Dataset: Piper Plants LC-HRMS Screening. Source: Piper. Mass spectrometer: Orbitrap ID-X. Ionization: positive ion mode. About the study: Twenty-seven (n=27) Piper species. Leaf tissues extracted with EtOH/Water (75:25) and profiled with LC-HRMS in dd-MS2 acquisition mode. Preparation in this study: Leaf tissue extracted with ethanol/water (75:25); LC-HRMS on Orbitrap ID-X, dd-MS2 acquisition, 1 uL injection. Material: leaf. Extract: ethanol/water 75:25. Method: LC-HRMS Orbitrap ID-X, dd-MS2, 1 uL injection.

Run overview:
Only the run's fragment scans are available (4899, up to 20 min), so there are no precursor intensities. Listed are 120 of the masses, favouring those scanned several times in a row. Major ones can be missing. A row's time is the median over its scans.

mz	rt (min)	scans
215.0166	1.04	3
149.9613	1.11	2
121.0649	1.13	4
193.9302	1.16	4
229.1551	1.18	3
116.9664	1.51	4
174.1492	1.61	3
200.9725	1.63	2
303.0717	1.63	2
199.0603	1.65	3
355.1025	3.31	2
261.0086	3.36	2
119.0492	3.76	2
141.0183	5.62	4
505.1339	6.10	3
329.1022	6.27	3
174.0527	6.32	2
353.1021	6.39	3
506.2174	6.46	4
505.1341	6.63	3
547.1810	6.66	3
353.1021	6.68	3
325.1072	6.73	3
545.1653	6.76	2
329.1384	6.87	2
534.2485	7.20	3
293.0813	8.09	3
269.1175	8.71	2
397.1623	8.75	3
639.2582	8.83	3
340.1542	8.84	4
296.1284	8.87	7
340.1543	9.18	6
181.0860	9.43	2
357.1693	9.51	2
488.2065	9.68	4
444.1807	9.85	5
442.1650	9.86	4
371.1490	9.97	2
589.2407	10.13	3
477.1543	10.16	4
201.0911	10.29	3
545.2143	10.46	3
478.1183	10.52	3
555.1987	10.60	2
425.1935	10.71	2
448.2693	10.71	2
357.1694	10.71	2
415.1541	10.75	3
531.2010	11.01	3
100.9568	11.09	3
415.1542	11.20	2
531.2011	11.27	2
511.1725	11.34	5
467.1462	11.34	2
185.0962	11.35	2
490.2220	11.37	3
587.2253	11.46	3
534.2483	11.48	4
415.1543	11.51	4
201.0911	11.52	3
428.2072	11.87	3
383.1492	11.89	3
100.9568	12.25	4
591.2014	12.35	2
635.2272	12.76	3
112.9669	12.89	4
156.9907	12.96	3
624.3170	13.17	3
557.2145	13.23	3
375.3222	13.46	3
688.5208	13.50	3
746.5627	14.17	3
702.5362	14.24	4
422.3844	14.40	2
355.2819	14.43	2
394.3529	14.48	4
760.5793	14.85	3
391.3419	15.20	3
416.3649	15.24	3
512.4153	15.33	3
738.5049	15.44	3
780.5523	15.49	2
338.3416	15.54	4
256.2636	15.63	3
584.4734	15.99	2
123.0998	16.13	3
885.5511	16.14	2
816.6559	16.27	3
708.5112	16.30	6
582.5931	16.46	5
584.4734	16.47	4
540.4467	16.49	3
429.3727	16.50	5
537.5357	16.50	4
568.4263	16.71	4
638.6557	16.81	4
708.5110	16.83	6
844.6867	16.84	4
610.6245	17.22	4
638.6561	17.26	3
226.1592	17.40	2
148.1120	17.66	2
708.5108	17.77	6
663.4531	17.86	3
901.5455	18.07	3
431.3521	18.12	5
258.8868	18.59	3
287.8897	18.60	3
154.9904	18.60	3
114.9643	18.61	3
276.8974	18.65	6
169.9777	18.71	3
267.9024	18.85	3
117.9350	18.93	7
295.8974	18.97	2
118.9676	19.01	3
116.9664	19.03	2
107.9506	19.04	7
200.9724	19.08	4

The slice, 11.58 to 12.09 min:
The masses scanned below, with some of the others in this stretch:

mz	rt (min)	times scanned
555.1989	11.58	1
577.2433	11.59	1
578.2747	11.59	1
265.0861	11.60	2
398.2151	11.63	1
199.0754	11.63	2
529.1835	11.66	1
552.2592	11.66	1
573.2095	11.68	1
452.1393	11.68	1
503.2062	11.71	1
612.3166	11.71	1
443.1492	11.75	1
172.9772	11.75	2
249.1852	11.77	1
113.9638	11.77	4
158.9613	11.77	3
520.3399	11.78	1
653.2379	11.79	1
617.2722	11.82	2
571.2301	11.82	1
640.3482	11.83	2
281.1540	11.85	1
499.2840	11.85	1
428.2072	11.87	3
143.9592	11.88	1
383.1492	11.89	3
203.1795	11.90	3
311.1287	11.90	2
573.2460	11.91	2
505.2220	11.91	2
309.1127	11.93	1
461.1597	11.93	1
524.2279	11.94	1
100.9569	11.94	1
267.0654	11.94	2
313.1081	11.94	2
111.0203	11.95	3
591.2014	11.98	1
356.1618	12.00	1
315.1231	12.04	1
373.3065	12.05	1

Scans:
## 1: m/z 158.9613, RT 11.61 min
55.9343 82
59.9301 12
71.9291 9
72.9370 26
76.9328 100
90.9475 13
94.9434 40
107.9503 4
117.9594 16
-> Reads as salt cluster ion. Confidence 0.80.

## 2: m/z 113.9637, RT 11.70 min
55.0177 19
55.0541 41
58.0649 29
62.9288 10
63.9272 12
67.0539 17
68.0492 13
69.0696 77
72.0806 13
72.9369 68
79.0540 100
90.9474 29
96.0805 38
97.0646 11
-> Unassigned.

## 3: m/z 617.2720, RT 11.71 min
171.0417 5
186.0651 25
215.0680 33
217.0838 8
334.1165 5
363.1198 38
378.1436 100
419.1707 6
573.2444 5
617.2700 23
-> Likely formula C34H42O9 ([M+Na]+, ion C34H42NaO9+). Confidence 0.74.
Annotated peaks: 171.0417: C9H8NaO2+; 186.0651: C10H11NaO2+•; 215.0680: C11H12NaO3+; 217.0838: C11H14NaO3+; 363.1198: C20H20NaO5+; 378.1436: C21H23NaO5+•; 419.1707: C22H27O8+ (loss of C12H15NaO); 573.2444: C32H38NaO8+ (loss of C2H4O); 617.2700: C34H42NaO9+ (precursor)

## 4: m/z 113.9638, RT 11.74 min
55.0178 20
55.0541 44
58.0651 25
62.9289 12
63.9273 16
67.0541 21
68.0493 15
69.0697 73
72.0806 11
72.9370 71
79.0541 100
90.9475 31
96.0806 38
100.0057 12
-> Unknown.

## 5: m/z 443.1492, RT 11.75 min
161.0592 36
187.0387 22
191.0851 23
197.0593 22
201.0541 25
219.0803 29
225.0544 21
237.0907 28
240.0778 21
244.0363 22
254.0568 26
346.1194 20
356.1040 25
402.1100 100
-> Likely formula C27H22O6 ([M+H]+, ion C27H23O6+). Confidence 0.85.
Annotated peaks: 161.0592: C10H9O2+; 187.0387: C11H7O3+; 191.0851: C15H11+; 197.0593: C13H9O2+; 201.0541: C12H9O3+; 219.0803: C16H11O+; 225.0544: C14H9O3+; 237.0907: C16H13O2+; 240.0778: C15H12O3+•; 244.0363: C13H8O5+•; 254.0568: C15H10O4+•; 346.1194: C22H18O4+•; 356.1040: C23H16O4+•; 402.1100: C24H18O6+•

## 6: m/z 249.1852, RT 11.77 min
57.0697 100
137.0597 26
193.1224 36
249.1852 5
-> Ion formula C16H25O2+; adduct and structure open. Confidence 1.00.
Annotated peaks: 57.0697: C4H9+ (loss of C12H16O2); 137.0597: C8H9O2+ (loss of C8H16); 193.1224: C12H17O2+ (loss of C4H8); 249.1852: C16H25O2+ (precursor)

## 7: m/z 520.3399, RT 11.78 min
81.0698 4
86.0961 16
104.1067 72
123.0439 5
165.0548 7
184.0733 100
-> [M+H]+ of LPC 18:2, C26H50NO7P (rule-based lipid annotation).
Annotated peaks: 81.0698: C6H9+; 86.0961: C5H12N+; 104.1067: C5H14NO+; 123.0439: C7H7O2+; 165.0548: C9H9O3+; 184.0733: C5H15NO4P+

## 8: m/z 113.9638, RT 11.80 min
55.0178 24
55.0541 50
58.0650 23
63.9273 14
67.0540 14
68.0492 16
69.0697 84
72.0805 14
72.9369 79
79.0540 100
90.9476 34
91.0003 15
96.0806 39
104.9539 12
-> No confident match or formula.

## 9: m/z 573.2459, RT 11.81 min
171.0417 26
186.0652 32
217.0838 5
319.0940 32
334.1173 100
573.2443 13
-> Best ion formula, uncertain: C32H38NaO8+. Confidence 0.57.
Annotated peaks: 171.0417: C9H8NaO2+; 186.0652: C10H11NaO2+•; 217.0838: C11H14NaO3+; 319.0940: C18H16NaO4+; 334.1173: C19H19NaO4+•; 573.2443: C32H38NaO8+ (precursor)

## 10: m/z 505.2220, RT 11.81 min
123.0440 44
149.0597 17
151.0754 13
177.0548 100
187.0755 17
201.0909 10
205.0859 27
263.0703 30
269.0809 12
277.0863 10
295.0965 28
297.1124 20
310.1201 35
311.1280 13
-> Best ion formula, uncertain: C30H33O7+. Confidence 0.51.
Annotated peaks: 123.0440: C7H7O2+; 149.0597: C9H9O2+; 151.0754: C9H11O2+; 177.0548: C10H9O3+; 187.0755: C12H11O2+; 201.0909: C13H13O2+; 205.0859: C12H13O3+; 263.0703: C17H11O3+; 269.0809: C16H13O4+; 277.0863: C18H13O3+; 295.0965: C18H15O4+; 297.1124: C18H17O4+; 310.1201: C19H18O4+•; 311.1280: C19H19O4+ (loss of C11H14O3)

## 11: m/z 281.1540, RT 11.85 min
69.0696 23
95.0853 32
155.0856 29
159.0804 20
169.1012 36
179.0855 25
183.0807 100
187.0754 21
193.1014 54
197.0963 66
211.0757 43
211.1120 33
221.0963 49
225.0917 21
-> Ion formula C19H21O2+; adduct and structure open. Confidence 0.91.
Annotated peaks: 69.0696: C5H9+; 95.0853: C7H11+ (loss of C12H10O2); 155.0856: C12H11+ (loss of C7H10O2); 159.0804: C11H11O+ (loss of C8H10O); 169.1012: C13H13+ (loss of C6H8O2); 179.0855: C14H11+ (loss of C5H10O2); 183.0807: C13H11O+ (loss of C6H10O); 187.0754: C12H11O2+ (loss of C7H10); 193.1014: C15H13+ (loss of C4H8O2); 197.0963: C14H13O+ (loss of C5H8O); 211.0757: C14H11O2+ (loss of C5H10); 211.1120: C15H15O+ (loss of C4H6O); 221.0963: C16H13O+ (loss of C3H8O); 225.0917: C15H13O2+ (loss of C4H8)

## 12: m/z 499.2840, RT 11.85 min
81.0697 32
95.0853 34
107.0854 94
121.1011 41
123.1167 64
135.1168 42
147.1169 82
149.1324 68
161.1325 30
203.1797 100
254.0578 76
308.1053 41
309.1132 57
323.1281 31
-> Fragments with one fitting formula: 161.1325 C12H17+, 149.1324 C11H17+, 147.1169 C11H15+, 135.1168 C10H15+, 123.1167 C9H15+, 121.1011 C9H13+, 107.0854 C8H11+, 95.0853 C7H11+, 81.0697 C6H9+.

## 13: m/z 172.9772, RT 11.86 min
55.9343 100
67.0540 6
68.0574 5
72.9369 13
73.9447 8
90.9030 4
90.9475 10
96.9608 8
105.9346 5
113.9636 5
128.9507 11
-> Reads as inorganic or metal-containing ion. Confidence 0.80.

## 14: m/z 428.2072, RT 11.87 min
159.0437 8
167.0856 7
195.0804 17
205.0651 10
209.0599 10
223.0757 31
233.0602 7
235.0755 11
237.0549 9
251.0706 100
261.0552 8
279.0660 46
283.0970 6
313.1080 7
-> Ion formula C24H30NO6+; adduct and structure open. Confidence 0.91.
Annotated peaks: 159.0437: C10H7O2+; 167.0856: C13H11+; 195.0804: C14H11O+; 205.0651: C15H9O+; 209.0599: C14H9O2+; 223.0757: C15H11O2+; 233.0602: C16H9O2+; 235.0755: C16H11O2+ (loss of C8H19NO4); 237.0549: C15H9O3+ (loss of C9H21NO3); 251.0706: C16H11O3+ (loss of C8H19NO3); 283.0970: C17H15O4+ (loss of C7H15NO2)

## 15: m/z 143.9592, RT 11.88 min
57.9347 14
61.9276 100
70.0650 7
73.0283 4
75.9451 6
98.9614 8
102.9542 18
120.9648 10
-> Reads as inorganic or metal-containing ion. Confidence 0.80.

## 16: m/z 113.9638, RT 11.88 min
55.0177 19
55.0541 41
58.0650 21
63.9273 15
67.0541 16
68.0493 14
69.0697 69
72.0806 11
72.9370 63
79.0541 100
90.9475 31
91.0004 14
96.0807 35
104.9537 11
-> Not annotated.

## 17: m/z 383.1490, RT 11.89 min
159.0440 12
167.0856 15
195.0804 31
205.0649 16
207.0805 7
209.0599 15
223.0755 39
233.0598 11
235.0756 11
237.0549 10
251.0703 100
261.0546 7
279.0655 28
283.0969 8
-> Ion formula C22H23O6+; adduct and structure open. Confidence 0.93.
Annotated peaks: 159.0440: C10H7O2+; 167.0856: C13H11+; 195.0804: C14H11O+ (loss of C8H12O5); 205.0649: C15H9O+ (loss of C7H14O5); 207.0805: C15H11O+ (loss of C7H12O5); 209.0599: C14H9O2+ (loss of C8H14O4); 223.0755: C15H11O2+ (loss of C7H12O4); 233.0598: C16H9O2+ (loss of C6H14O4); 235.0756: C16H11O2+ (loss of C6H12O4); 237.0549: C15H9O3+ (loss of C7H14O3); 251.0703: C16H11O3+ (loss of C6H12O3); 279.0655: C17H11O4+ (loss of C5H12O2); 283.0969: C17H15O4+ (loss of C5H8O2)

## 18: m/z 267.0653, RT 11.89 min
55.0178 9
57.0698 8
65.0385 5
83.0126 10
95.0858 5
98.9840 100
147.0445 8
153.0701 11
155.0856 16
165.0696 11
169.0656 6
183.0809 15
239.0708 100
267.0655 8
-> Best ion formula, uncertain: C16H11O4+. Confidence 0.58.
Annotated peaks: 55.0178: C3H3O+; 65.0385: C5H5+; 83.0126: C4H3O2+ (loss of C12H8O2); 147.0445: C9H7O2+ (loss of C7H4O2); 153.0701: C12H9+ (loss of C4H2O4); 165.0696: C13H9+ (loss of C3H2O4); 183.0809: C13H11O+ (loss of C3O3); 239.0708: C15H11O3+ (loss of CO); 267.0655: C16H11O4+ (precursor)

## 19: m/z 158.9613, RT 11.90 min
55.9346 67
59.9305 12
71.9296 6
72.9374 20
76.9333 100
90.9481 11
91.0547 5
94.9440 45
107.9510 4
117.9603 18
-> Reads as salt cluster ion. Confidence 0.80.

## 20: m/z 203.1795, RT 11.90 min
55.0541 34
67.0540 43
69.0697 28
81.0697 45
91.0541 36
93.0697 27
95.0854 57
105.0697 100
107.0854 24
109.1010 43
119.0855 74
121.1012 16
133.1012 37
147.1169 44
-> Ion formula C15H23+; adduct and structure open. Confidence 1.00.
Annotated peaks: 55.0541: C4H7+ (loss of C11H16); 67.0540: C5H7+ (loss of C10H16); 69.0697: C5H9+ (loss of C10H14); 81.0697: C6H9+ (loss of C9H14); 91.0541: C7H7+ (loss of C8H16); 93.0697: C7H9+ (loss of C8H14); 95.0854: C7H11+ (loss of C8H12); 105.0697: C8H9+ (loss of C7H14); 107.0854: C8H11+ (loss of C7H12); 109.1010: C8H13+ (loss of C7H10); 119.0855: C9H11+ (loss of C6H12); 121.1012: C9H13+ (loss of C6H10); 133.1012: C10H13+ (loss of C5H10); 147.1169: C11H15+ (loss of C4H8)

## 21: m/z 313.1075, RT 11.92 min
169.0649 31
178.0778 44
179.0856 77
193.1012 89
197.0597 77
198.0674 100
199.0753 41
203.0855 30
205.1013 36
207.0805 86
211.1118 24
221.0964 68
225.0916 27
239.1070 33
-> Best ion formula, uncertain: C18H17O5+. Confidence 0.79.
Annotated peaks: 169.0649: C12H9O+ (loss of C6H8O4); 178.0778: C14H10+•; 179.0856: C14H11+ (loss of C4H6O5); 193.1012: C15H13+ (loss of C3H4O5); 197.0597: C13H9O2+ (loss of C5H8O3); 198.0674: C13H10O2+•; 199.0753: C13H11O2+ (loss of C5H6O3); 203.0855: C16H11+ (loss of C2H6O5); 205.1013: C16H13+ (loss of C2H4O5); 207.0805: C15H11O+ (loss of C3H6O4); 211.1118: C15H15O+ (loss of C3H2O4); 221.0964: C16H13O+ (loss of C2H4O4); 225.0916: C15H13O2+ (loss of C3H4O3); 239.1070: C16H15O2+ (loss of C2H2O3)

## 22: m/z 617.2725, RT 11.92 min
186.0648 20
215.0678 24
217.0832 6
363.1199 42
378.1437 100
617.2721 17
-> Likely formula C34H42O9 ([M+Na]+, ion C34H42NaO9+). Confidence 0.74.
Annotated peaks: 186.0648: C10H11NaO2+•; 215.0678: C11H12NaO3+; 217.0832: C11H14NaO3+; 363.1199: C20H20NaO5+; 378.1437: C21H23NaO5+•; 617.2721: C34H42NaO9+ (precursor)

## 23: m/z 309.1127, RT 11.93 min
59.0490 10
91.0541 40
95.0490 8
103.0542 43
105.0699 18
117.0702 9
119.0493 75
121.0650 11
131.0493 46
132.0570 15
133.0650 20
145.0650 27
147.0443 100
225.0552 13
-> Ion formula C19H17O4+; adduct and structure open. Confidence 1.00.
Annotated peaks: 59.0490: C3H7O+; 91.0541: C7H7+; 95.0490: C6H7O+; 103.0542: C8H7+; 105.0699: C8H9+; 117.0702: C9H9+ (loss of C10H8O4); 119.0493: C8H7O+ (loss of C11H10O3); 121.0650: C8H9O+ (loss of C11H8O3); 131.0493: C9H7O+ (loss of C10H10O3); 132.0570: C9H8O+•; 133.0650: C9H9O+ (loss of C10H8O3); 145.0650: C10H9O+ (loss of C9H8O3); 147.0443: C9H7O2+ (loss of C10H10O2); 225.0552: C14H9O3+ (loss of C5H8O)

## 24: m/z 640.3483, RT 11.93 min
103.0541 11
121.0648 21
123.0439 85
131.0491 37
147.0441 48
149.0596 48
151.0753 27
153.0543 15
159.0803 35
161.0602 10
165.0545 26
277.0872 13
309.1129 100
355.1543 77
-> Best ion formula, uncertain: C36H50NO9+. Confidence 0.51.
Annotated peaks: 103.0541: C8H7+; 121.0648: C8H9O+; 123.0439: C7H7O2+; 131.0491: C9H7O+; 147.0441: C9H7O2+; 149.0596: C9H9O2+; 151.0753: C9H11O2+; 153.0543: C8H9O3+; 159.0803: C11H11O+; 161.0602: C10H9O2+; 165.0545: C9H9O3+; 277.0872: C21H11N+•; 309.1129: C19H17O4+; 355.1543: C21H23O5+

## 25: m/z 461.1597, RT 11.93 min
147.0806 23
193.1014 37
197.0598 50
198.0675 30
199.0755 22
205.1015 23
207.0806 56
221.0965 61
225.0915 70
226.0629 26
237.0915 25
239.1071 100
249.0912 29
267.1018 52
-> Likely formula C27H24O7 ([M+H]+, ion C27H25O7+). Confidence 0.78.
Annotated peaks: 147.0806: C10H11O+; 193.1014: C15H13+; 197.0598: C13H9O2+; 198.0675: C13H10O2+•; 199.0755: C13H11O2+; 205.1015: C16H13+; 207.0806: C15H11O+; 221.0965: C16H13O+; 225.0915: C15H13O2+; 226.0629: C14H10O3+•; 237.0915: C16H13O2+; 239.1071: C16H15O2+; 249.0912: C17H13O2+; 267.1018: C17H15O3+ (loss of C10H10O4)

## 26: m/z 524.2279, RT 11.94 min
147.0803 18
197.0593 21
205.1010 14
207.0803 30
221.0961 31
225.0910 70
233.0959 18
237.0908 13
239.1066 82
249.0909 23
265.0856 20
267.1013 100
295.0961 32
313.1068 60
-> Ranked ion formulas (unconfirmed): C29H34NO8+ 0.82; C21H38N3O10S+ 0.10. If C29H34NO8+: fragment formulas: 313.1068 C18H17O5+, 295.0961 C18H15O4+, 267.1013 C17H15O3+, 265.0856 C17H13O3+, 249.0909 C17H13O2+, 239.1066 C16H15O2+, 237.0908 C16H13O2+, 233.0959 C17H13O+, 225.0910 C15H13O2+, 221.0961 C16H13O+, 207.0803 C15H11O+, 205.1010 C16H13+, 197.0593 C13H9O2+, 147.0803 C10H11O+.

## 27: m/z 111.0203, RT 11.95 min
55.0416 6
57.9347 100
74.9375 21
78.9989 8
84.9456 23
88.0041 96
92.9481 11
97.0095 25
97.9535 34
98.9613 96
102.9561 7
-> Reads as inorganic or metal-containing ion. Confidence 0.80.

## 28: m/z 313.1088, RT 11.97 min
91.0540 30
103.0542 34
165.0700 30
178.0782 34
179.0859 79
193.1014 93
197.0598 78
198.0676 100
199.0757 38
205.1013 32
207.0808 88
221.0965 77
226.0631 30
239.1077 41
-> Likely formula C18H16O5 ([M+H]+, ion C18H17O5+). Confidence 0.77.
Annotated peaks: 91.0540: C7H7+; 103.0542: C8H7+; 165.0700: C13H9+ (loss of C5H8O5); 178.0782: C14H10+•; 179.0859: C14H11+ (loss of C4H6O5); 193.1014: C15H13+ (loss of C3H4O5); 197.0598: C13H9O2+ (loss of C5H8O3); 198.0676: C13H10O2+•; 199.0757: C13H11O2+ (loss of C5H6O3); 205.1013: C16H13+ (loss of C2H4O5); 207.0808: C15H11O+ (loss of C3H6O4); 221.0965: C16H13O+ (loss of C2H4O4); 226.0631: C14H10O3+•

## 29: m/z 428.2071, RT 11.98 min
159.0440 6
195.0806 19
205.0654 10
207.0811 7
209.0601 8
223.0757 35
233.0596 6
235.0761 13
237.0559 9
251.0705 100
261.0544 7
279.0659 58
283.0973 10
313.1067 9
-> Ion formula C24H30NO6+; adduct and structure open. Confidence 0.91.
Annotated peaks: 159.0440: C10H7O2+; 195.0806: C14H11O+; 205.0654: C15H9O+; 207.0811: C15H11O+; 209.0601: C14H9O2+; 223.0757: C15H11O2+; 233.0596: C16H9O2+; 251.0705: C16H11O3+ (loss of C8H19NO3); 313.1067: C18H17O5+ (loss of C6H13NO)

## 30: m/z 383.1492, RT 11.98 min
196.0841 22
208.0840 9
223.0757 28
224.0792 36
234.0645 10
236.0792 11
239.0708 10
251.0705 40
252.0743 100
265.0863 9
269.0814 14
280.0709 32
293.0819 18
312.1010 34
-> Ion formula C22H23O6+; adduct and structure open. This scan alone may not settle the call.

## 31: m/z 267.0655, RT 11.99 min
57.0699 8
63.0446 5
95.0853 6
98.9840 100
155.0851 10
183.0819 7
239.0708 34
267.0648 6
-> Best ion formula, uncertain: C16H11O4+. Much of the strong signal is not assigned to this ion.

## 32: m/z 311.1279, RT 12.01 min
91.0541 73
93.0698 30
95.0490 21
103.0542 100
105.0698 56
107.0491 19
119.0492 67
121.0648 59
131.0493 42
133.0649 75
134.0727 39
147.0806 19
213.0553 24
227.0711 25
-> Likely formula C19H18O4 ([M+H]+, ion C19H19O4+). Confidence 0.98.
Annotated peaks: 91.0541: C7H7+; 93.0698: C7H9+; 95.0490: C6H7O+; 103.0542: C8H7+; 105.0698: C8H9+; 107.0491: C7H7O+; 119.0492: C8H7O+ (loss of C11H12O3); 121.0648: C8H9O+ (loss of C11H10O3); 131.0493: C9H7O+ (loss of C10H12O3); 133.0649: C9H9O+ (loss of C10H10O3); 134.0727: C9H10O+•; 147.0806: C10H11O+ (loss of C9H8O3); 213.0553: C13H9O3+ (loss of C6H10O)

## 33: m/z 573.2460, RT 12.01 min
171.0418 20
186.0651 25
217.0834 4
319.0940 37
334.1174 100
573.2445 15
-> Best ion formula, uncertain: C32H38NaO8+. Confidence 0.57.
Annotated peaks: 171.0418: C9H8NaO2+; 186.0651: C10H11NaO2+•; 217.0834: C11H14NaO3+; 319.0940: C18H16NaO4+; 334.1174: C19H19NaO4+•; 573.2445: C32H38NaO8+ (precursor)

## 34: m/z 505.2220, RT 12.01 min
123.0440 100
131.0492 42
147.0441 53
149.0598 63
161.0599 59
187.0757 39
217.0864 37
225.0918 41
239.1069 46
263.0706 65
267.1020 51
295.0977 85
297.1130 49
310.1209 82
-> Fragments with one fitting formula: 123.0440 C7H7O2+. Ranked ion formulas (unconfirmed): C25H38NaO7S+ 0.11.

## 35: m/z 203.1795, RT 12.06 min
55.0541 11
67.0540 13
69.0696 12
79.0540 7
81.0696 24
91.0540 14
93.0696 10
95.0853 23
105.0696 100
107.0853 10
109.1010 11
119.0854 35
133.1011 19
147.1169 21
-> Ion formula C15H23+; adduct and structure open. Confidence 1.00.
Annotated peaks: 55.0541: C4H7+ (loss of C11H16); 67.0540: C5H7+ (loss of C10H16); 69.0696: C5H9+ (loss of C10H14); 79.0540: C6H7+ (loss of C9H16); 81.0696: C6H9+ (loss of C9H14); 91.0540: C7H7+ (loss of C8H16); 93.0696: C7H9+ (loss of C8H14); 95.0853: C7H11+ (loss of C8H12); 105.0696: C8H9+ (loss of C7H14); 107.0853: C8H11+ (loss of C7H12); 109.1010: C8H13+ (loss of C7H10); 119.0854: C9H11+ (loss of C6H12); 133.1011: C10H13+ (loss of C5H10); 147.1169: C11H15+ (loss of C4H8)

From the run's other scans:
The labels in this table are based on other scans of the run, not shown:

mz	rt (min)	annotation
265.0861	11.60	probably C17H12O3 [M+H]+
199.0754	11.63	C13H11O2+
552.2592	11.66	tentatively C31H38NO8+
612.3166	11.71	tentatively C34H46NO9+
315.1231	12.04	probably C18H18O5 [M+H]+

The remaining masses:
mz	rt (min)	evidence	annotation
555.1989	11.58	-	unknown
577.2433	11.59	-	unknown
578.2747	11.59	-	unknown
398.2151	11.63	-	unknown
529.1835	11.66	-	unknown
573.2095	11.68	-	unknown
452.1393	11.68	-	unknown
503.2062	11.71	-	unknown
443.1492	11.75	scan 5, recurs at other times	probably C27H22O6 [M+H]+ (perhaps background, or a peak's tail)
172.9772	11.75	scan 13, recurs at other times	probably an inorganic or metal-containing ion (perhaps background, or a peak's tail)
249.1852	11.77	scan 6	C16H25O2+
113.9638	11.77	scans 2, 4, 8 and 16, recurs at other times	unknown (perhaps background, or a peak's tail)
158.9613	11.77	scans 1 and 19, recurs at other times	probably a salt cluster ion (perhaps background, or a peak's tail)
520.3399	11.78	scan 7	LPC 18:2, C26H50NO7P [M+H]+
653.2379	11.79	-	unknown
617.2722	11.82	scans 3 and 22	probably C34H42O9 [M+Na]+
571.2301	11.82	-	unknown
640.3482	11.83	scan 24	tentatively C36H50NO9+
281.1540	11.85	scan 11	C19H21O2+
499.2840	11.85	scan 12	unknown
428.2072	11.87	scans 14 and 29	C24H30NO6+
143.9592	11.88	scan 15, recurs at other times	probably an inorganic or metal-containing ion (perhaps background, or a peak's tail)
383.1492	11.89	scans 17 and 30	C22H23O6+
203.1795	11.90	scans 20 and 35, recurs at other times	C15H23+ (perhaps background, or a peak's tail)
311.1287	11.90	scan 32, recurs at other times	probably C19H18O4 [M+H]+ (perhaps background, or a peak's tail)
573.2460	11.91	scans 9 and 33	tentatively C32H38NaO8+
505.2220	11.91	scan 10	tentatively C30H33O7+
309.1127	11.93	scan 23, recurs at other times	C19H17O4+ (perhaps background, or a peak's tail)
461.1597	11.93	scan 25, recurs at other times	probably C27H24O7 [M+H]+ (perhaps background, or a peak's tail)
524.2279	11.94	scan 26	unknown
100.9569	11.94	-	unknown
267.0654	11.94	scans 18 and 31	tentatively C16H11O4+
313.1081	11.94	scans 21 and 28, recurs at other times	probably C18H16O5 [M+H]+ (perhaps background, or a peak's tail)
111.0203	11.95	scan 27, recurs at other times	probably an inorganic or metal-containing ion (perhaps background, or a peak's tail)
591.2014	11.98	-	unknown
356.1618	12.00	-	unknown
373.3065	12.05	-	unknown